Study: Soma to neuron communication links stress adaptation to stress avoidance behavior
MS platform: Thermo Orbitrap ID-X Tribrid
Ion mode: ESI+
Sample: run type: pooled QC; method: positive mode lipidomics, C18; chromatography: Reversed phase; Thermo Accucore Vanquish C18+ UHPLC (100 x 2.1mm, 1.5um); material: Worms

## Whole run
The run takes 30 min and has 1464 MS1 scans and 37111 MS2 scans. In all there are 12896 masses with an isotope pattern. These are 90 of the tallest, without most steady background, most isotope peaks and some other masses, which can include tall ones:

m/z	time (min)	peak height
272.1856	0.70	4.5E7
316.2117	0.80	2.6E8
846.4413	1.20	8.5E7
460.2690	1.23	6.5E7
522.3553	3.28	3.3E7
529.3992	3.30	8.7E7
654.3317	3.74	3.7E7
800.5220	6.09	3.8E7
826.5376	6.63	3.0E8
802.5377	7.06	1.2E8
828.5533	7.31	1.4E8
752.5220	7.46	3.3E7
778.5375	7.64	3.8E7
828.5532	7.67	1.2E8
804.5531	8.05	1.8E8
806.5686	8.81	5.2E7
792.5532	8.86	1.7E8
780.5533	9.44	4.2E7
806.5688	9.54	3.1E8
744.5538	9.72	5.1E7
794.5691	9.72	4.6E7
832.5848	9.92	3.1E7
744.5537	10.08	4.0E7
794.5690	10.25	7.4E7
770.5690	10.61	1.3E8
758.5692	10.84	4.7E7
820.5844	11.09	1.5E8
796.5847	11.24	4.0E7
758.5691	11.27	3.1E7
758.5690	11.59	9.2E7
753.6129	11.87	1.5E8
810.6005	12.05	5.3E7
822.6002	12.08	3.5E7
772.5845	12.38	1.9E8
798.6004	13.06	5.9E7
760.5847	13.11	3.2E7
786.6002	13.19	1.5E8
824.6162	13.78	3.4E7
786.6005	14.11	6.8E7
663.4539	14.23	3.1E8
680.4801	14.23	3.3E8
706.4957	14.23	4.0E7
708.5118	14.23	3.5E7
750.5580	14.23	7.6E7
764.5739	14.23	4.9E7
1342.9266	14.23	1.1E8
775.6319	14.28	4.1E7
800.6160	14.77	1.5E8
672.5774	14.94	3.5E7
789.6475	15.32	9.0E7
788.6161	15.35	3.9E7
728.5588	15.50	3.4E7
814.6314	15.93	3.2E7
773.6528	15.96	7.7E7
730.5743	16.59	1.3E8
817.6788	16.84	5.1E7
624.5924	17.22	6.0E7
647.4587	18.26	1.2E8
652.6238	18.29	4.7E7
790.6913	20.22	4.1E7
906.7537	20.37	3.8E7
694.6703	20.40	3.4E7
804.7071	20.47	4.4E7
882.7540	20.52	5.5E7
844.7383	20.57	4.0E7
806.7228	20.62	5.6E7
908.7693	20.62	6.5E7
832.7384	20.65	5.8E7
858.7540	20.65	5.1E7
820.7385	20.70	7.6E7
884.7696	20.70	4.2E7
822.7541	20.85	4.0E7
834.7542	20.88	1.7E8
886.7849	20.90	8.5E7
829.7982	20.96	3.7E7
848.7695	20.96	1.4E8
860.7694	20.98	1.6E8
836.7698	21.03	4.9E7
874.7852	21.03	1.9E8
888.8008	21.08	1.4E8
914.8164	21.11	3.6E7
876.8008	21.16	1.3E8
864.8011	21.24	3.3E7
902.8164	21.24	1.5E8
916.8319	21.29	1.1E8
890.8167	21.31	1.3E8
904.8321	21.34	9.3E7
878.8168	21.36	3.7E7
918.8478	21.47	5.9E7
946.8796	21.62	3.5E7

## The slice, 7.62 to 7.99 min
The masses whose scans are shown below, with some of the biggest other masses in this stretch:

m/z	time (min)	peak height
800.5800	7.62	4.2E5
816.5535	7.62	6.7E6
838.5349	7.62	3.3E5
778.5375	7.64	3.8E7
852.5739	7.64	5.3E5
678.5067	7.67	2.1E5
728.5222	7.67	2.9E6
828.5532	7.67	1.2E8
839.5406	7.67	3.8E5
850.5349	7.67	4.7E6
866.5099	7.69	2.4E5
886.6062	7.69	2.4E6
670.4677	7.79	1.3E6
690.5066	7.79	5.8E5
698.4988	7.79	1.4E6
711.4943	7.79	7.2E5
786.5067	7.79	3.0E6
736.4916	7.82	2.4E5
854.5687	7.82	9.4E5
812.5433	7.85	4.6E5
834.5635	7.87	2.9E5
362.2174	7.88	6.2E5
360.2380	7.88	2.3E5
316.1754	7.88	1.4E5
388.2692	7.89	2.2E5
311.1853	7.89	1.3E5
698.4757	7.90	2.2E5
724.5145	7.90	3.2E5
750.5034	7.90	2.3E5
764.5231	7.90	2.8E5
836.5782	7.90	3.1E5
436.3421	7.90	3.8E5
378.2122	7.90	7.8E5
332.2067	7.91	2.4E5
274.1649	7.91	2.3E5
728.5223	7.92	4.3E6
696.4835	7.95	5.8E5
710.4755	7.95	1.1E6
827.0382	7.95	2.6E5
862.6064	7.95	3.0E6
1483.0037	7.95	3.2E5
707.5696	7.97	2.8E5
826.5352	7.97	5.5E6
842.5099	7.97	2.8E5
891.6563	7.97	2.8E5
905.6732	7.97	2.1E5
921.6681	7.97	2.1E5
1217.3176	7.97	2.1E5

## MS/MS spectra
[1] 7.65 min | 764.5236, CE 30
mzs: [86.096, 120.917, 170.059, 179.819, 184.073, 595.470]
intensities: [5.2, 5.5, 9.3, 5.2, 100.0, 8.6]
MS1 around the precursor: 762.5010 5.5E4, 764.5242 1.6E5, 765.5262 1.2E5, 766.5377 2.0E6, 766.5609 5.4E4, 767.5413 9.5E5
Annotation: Ion formula C43H75NO8P+; adduct and structure open. Likely class: Glycerophospholipids.
Annotated peaks:
184.073 = C5H15NO4P+
86.096 = C5H12N+

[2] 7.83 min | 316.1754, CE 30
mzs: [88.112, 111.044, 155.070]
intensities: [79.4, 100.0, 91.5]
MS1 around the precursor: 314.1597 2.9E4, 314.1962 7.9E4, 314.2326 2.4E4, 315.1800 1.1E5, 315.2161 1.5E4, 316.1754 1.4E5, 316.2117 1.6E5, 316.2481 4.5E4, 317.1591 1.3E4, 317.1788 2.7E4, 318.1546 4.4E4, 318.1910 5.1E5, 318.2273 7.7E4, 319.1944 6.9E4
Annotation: Ion formula C15H26NO6+; adduct and structure open.
Annotated peaks:
155.070 = C8H11O3+
111.044 = C6H7O2+
88.112 = C5H14N+

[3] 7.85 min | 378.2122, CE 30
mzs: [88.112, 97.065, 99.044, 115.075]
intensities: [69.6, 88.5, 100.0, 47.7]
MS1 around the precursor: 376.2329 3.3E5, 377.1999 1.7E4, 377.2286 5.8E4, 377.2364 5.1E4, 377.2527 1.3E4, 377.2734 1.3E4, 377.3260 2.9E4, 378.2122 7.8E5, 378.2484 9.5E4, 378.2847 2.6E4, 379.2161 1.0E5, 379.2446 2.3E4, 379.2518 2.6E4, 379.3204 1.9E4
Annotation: Ion formula C17H32NO8+; adduct and structure open.
Annotated peaks:
115.075 = C6H11O2+
99.044 = C5H7O2+
97.065 = C6H9O+
88.112 = C5H14N+

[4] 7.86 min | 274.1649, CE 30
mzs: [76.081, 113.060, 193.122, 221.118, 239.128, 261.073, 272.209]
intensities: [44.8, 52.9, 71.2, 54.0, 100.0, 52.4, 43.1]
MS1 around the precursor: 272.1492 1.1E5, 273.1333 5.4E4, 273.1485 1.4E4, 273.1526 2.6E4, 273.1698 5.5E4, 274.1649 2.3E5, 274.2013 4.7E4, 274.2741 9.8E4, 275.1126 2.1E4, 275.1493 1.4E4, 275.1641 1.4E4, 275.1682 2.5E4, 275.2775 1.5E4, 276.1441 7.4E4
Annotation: Likely formula C13H20O5 ([M+NH4]+, ion C13H24NO5+).
Annotated peaks:
239.128 = C13H19O4+
221.118 = C13H17O3+
193.122 = C12H17O2+
113.060 = C6H9O2+

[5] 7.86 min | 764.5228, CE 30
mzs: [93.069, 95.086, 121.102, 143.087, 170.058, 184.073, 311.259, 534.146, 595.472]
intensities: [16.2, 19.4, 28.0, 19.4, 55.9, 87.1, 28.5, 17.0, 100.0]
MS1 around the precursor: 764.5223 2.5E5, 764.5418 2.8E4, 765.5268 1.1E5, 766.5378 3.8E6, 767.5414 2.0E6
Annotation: Ion formula C43H75NO8P+; adduct and structure open. Likely class: Glycerophospholipids.
Annotated peaks:
595.472 = C39H63O4+
311.259 = C22H33N+•
184.073 = C5H15NO4P+
170.058 = C4H13NO4P+
95.086 = C7H11+
93.069 = C7H9+

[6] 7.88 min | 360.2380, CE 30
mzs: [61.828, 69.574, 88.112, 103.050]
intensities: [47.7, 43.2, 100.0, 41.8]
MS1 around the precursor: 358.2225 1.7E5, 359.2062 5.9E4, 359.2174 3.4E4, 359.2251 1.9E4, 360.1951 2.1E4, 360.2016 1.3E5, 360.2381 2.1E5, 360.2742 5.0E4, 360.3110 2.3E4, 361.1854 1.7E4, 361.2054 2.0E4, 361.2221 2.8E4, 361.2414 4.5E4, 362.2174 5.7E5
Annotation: Best ion formula, uncertain: C18H34NO6+. This scan alone may not settle the call. Some main peaks are unassigned, so the spectrum may be mixed. The spectrum may be mixed.

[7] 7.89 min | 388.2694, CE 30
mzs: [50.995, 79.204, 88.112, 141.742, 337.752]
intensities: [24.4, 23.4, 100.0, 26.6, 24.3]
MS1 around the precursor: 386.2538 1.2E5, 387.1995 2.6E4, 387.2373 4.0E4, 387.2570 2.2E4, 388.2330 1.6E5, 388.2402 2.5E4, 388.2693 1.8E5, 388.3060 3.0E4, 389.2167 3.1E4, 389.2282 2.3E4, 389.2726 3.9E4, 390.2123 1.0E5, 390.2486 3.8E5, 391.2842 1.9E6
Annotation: Best ion formula, uncertain: C20H38NO6+. This scan alone may not settle the call. The spectrum may be mixed.
Annotated peaks:
88.112 = C5H14N+

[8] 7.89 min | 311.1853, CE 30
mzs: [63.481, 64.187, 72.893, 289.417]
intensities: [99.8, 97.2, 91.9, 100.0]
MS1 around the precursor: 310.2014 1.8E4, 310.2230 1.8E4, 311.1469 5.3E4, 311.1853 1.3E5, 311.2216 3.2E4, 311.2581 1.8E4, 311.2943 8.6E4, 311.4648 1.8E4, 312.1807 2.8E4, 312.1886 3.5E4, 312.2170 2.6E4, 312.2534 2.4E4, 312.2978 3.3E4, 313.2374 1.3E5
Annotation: Best ion formula, uncertain: C17H27O5+. Another ion of the same compound would help confirm this. Some main peaks are unassigned, so the spectrum may be mixed. The spectrum may be mixed.

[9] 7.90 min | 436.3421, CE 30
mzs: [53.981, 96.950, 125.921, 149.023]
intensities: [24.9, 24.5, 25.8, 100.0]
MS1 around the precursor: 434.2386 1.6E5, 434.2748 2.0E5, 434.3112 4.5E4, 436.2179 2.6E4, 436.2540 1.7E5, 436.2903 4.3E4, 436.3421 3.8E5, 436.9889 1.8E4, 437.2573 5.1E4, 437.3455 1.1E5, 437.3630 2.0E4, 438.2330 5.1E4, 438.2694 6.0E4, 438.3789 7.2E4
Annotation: Ion formula C26H46NO4+; adduct and structure open.
Annotated peaks:
149.023 = C8H5O3+

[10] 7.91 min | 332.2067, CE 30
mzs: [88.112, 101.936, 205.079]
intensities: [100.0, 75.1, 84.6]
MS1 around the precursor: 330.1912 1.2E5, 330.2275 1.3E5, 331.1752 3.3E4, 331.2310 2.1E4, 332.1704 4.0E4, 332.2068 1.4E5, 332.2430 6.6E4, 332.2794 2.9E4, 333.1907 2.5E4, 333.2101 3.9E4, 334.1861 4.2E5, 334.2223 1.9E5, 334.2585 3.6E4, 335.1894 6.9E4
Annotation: Best ion formula, uncertain: C16H30NO6+. This scan alone may not settle the call. Some main peaks are unassigned, so the spectrum may be mixed.

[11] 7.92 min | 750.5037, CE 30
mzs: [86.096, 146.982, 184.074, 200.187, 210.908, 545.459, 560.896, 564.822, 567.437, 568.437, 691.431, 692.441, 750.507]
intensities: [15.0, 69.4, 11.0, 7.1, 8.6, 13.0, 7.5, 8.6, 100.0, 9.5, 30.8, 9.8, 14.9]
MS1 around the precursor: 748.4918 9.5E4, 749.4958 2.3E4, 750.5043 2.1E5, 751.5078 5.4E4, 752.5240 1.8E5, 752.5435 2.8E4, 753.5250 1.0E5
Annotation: Likely formula C40H74NO8P ([M+Na]+, ion C40H74NNaO8P+). Likely class: Glycerophospholipids.
Annotated peaks:
750.507 = C40H74NNaO8P+ precursor
691.431 = C37H65NaO8P+
545.459 = C38H59NO+•
146.982 = C2H5NaO4P+
86.096 = C5H12N+

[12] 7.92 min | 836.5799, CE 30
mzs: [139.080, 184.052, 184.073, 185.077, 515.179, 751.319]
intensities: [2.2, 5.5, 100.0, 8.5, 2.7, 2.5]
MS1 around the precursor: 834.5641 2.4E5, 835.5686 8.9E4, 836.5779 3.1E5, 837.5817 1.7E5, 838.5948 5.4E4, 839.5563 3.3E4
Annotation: Best ion formula, uncertain: C47H83NO9P+.
Annotated peaks:
184.073 = C5H15NO4P+

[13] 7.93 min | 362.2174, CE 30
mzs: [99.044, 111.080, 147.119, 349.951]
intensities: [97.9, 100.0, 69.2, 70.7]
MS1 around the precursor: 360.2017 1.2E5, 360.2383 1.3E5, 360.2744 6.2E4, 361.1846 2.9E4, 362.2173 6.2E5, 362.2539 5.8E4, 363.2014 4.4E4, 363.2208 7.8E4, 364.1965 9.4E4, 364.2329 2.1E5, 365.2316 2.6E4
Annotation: Ion formula C17H32NO7+; adduct and structure open. This scan alone may not settle the call.
Annotated peaks:
111.080 = C7H11O+
99.044 = C5H7O2+

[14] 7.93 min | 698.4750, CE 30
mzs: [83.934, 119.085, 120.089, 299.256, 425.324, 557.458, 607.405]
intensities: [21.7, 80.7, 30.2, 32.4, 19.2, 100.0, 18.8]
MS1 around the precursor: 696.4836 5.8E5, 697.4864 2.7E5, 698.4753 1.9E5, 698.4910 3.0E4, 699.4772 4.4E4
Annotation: [M+H]+ of PE 33:4, C38H68NO8P (rule-based lipid annotation).
Annotated peaks:
119.085 = C9H11+

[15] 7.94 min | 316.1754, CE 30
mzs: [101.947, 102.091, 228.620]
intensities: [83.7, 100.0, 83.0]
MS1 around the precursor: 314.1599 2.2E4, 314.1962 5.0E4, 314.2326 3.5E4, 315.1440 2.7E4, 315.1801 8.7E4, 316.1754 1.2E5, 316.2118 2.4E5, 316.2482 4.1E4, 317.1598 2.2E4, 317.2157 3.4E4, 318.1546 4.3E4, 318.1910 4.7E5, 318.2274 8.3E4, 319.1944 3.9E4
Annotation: Ion formula C15H26NO6+; adduct and structure open. This scan alone may not settle the call. The spectrum may be mixed.

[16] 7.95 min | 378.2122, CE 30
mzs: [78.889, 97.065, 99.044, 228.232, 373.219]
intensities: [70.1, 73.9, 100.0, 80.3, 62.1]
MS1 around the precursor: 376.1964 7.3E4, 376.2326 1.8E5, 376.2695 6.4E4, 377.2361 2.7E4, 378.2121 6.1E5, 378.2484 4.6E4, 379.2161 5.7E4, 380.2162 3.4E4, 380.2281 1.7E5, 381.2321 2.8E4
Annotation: Best ion formula, uncertain: C17H32NO8+. This scan alone may not settle the call.
Annotated peaks:
228.232 = C14H30NO+
99.044 = C5H7O2+
97.065 = C6H9O+

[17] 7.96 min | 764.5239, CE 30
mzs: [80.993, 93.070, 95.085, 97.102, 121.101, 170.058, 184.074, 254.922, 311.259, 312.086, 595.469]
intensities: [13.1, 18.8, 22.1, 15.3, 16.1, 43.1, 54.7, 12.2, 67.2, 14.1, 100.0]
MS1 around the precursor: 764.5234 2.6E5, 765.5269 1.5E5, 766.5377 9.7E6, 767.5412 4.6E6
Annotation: Ion formula C43H75NO8P+; adduct and structure open. Likely class: Glycerophospholipids.
Annotated peaks:
595.469 = C32H68O7P+
312.086 = C17H14NO5+
170.058 = C4H13NO4P+
121.101 = C9H13+
97.102 = C7H13+
95.085 = C7H11+
93.070 = C7H9+

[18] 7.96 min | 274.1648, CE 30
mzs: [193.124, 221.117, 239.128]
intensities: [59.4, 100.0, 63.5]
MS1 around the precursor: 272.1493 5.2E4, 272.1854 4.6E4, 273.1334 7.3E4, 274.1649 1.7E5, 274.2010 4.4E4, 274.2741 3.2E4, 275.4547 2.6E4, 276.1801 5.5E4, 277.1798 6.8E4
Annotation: Ion formula C13H24NO5+; adduct and structure open.
Annotated peaks:
239.128 = C13H19O4+
221.117 = C13H17O3+

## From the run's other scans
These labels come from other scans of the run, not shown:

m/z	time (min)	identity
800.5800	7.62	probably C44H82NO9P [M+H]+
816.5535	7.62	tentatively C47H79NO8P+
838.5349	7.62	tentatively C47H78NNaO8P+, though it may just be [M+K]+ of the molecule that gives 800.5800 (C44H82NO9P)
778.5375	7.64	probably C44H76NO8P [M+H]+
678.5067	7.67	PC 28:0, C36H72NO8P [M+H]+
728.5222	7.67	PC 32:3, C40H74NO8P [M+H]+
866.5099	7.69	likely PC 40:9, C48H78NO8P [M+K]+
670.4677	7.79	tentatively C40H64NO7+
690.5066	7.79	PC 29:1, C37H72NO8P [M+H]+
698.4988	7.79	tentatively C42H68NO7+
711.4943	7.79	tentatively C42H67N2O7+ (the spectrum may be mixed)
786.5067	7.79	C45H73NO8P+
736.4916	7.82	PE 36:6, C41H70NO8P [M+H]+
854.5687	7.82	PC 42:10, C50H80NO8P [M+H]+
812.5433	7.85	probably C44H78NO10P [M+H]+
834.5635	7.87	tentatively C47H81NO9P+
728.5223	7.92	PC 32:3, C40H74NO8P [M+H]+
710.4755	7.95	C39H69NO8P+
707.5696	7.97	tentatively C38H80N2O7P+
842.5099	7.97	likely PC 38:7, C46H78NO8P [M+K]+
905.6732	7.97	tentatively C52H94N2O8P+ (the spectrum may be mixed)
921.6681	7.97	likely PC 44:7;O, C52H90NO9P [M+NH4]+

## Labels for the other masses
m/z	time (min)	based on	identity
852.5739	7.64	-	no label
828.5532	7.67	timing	probably [M+H]+ of the molecule that gives 866.5099 (likely PC 40:9)
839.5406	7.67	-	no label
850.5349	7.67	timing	probably [M+Na]+ of the molecule that gives 866.5099 (likely PC 40:9)
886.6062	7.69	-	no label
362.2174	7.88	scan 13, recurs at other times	probably C17H32NO7+ (perhaps background, or a peak's tail)
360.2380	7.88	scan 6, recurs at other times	tentatively C18H34NO6+ (the spectrum may be mixed) (perhaps background, or a peak's tail)
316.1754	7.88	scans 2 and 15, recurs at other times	C15H26NO6+ (perhaps background, or a peak's tail)
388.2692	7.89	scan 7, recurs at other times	tentatively C20H38NO6+ (the spectrum may be mixed) (perhaps background, or a peak's tail)
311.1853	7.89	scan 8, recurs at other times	tentatively C17H27O5+ (the spectrum may be mixed) (perhaps background, or a peak's tail)
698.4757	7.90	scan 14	PE 33:4, C38H68NO8P [M+H]+
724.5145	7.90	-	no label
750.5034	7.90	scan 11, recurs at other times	probably C40H74NO8P [M+Na]+ (perhaps background, or a peak's tail)
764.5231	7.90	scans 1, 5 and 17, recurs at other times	C43H75NO8P+ (perhaps background, or a peak's tail)
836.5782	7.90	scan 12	tentatively C47H83NO9P+
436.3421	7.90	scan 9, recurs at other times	C26H46NO4+ (perhaps background, or a peak's tail)
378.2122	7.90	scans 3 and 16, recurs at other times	C17H32NO8+ (perhaps background, or a peak's tail)
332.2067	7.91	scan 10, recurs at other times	tentatively C16H30NO6+ (the spectrum may be mixed) (perhaps background, or a peak's tail)
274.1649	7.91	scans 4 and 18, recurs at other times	probably C13H20O5 [M+NH4]+ (perhaps background, or a peak's tail)
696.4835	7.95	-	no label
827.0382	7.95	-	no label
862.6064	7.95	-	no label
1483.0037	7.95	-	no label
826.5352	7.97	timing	probably [M+Na]+ of the molecule that gives 842.5099 (likely PC 38:7)
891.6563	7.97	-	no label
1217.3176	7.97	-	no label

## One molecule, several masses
- At 7.69 min, 3 masses probably come from one molecule, likely PC 40:9 (C48H78NO8P): 866.5099 [M+K]+, 828.5532 [M+H]+ and 850.5349 [M+Na]+.
- At 7.97 min, 2 masses probably come from one molecule, likely PC 38:7 (C46H78NO8P): 842.5099 [M+K]+ and 826.5352 [M+Na]+.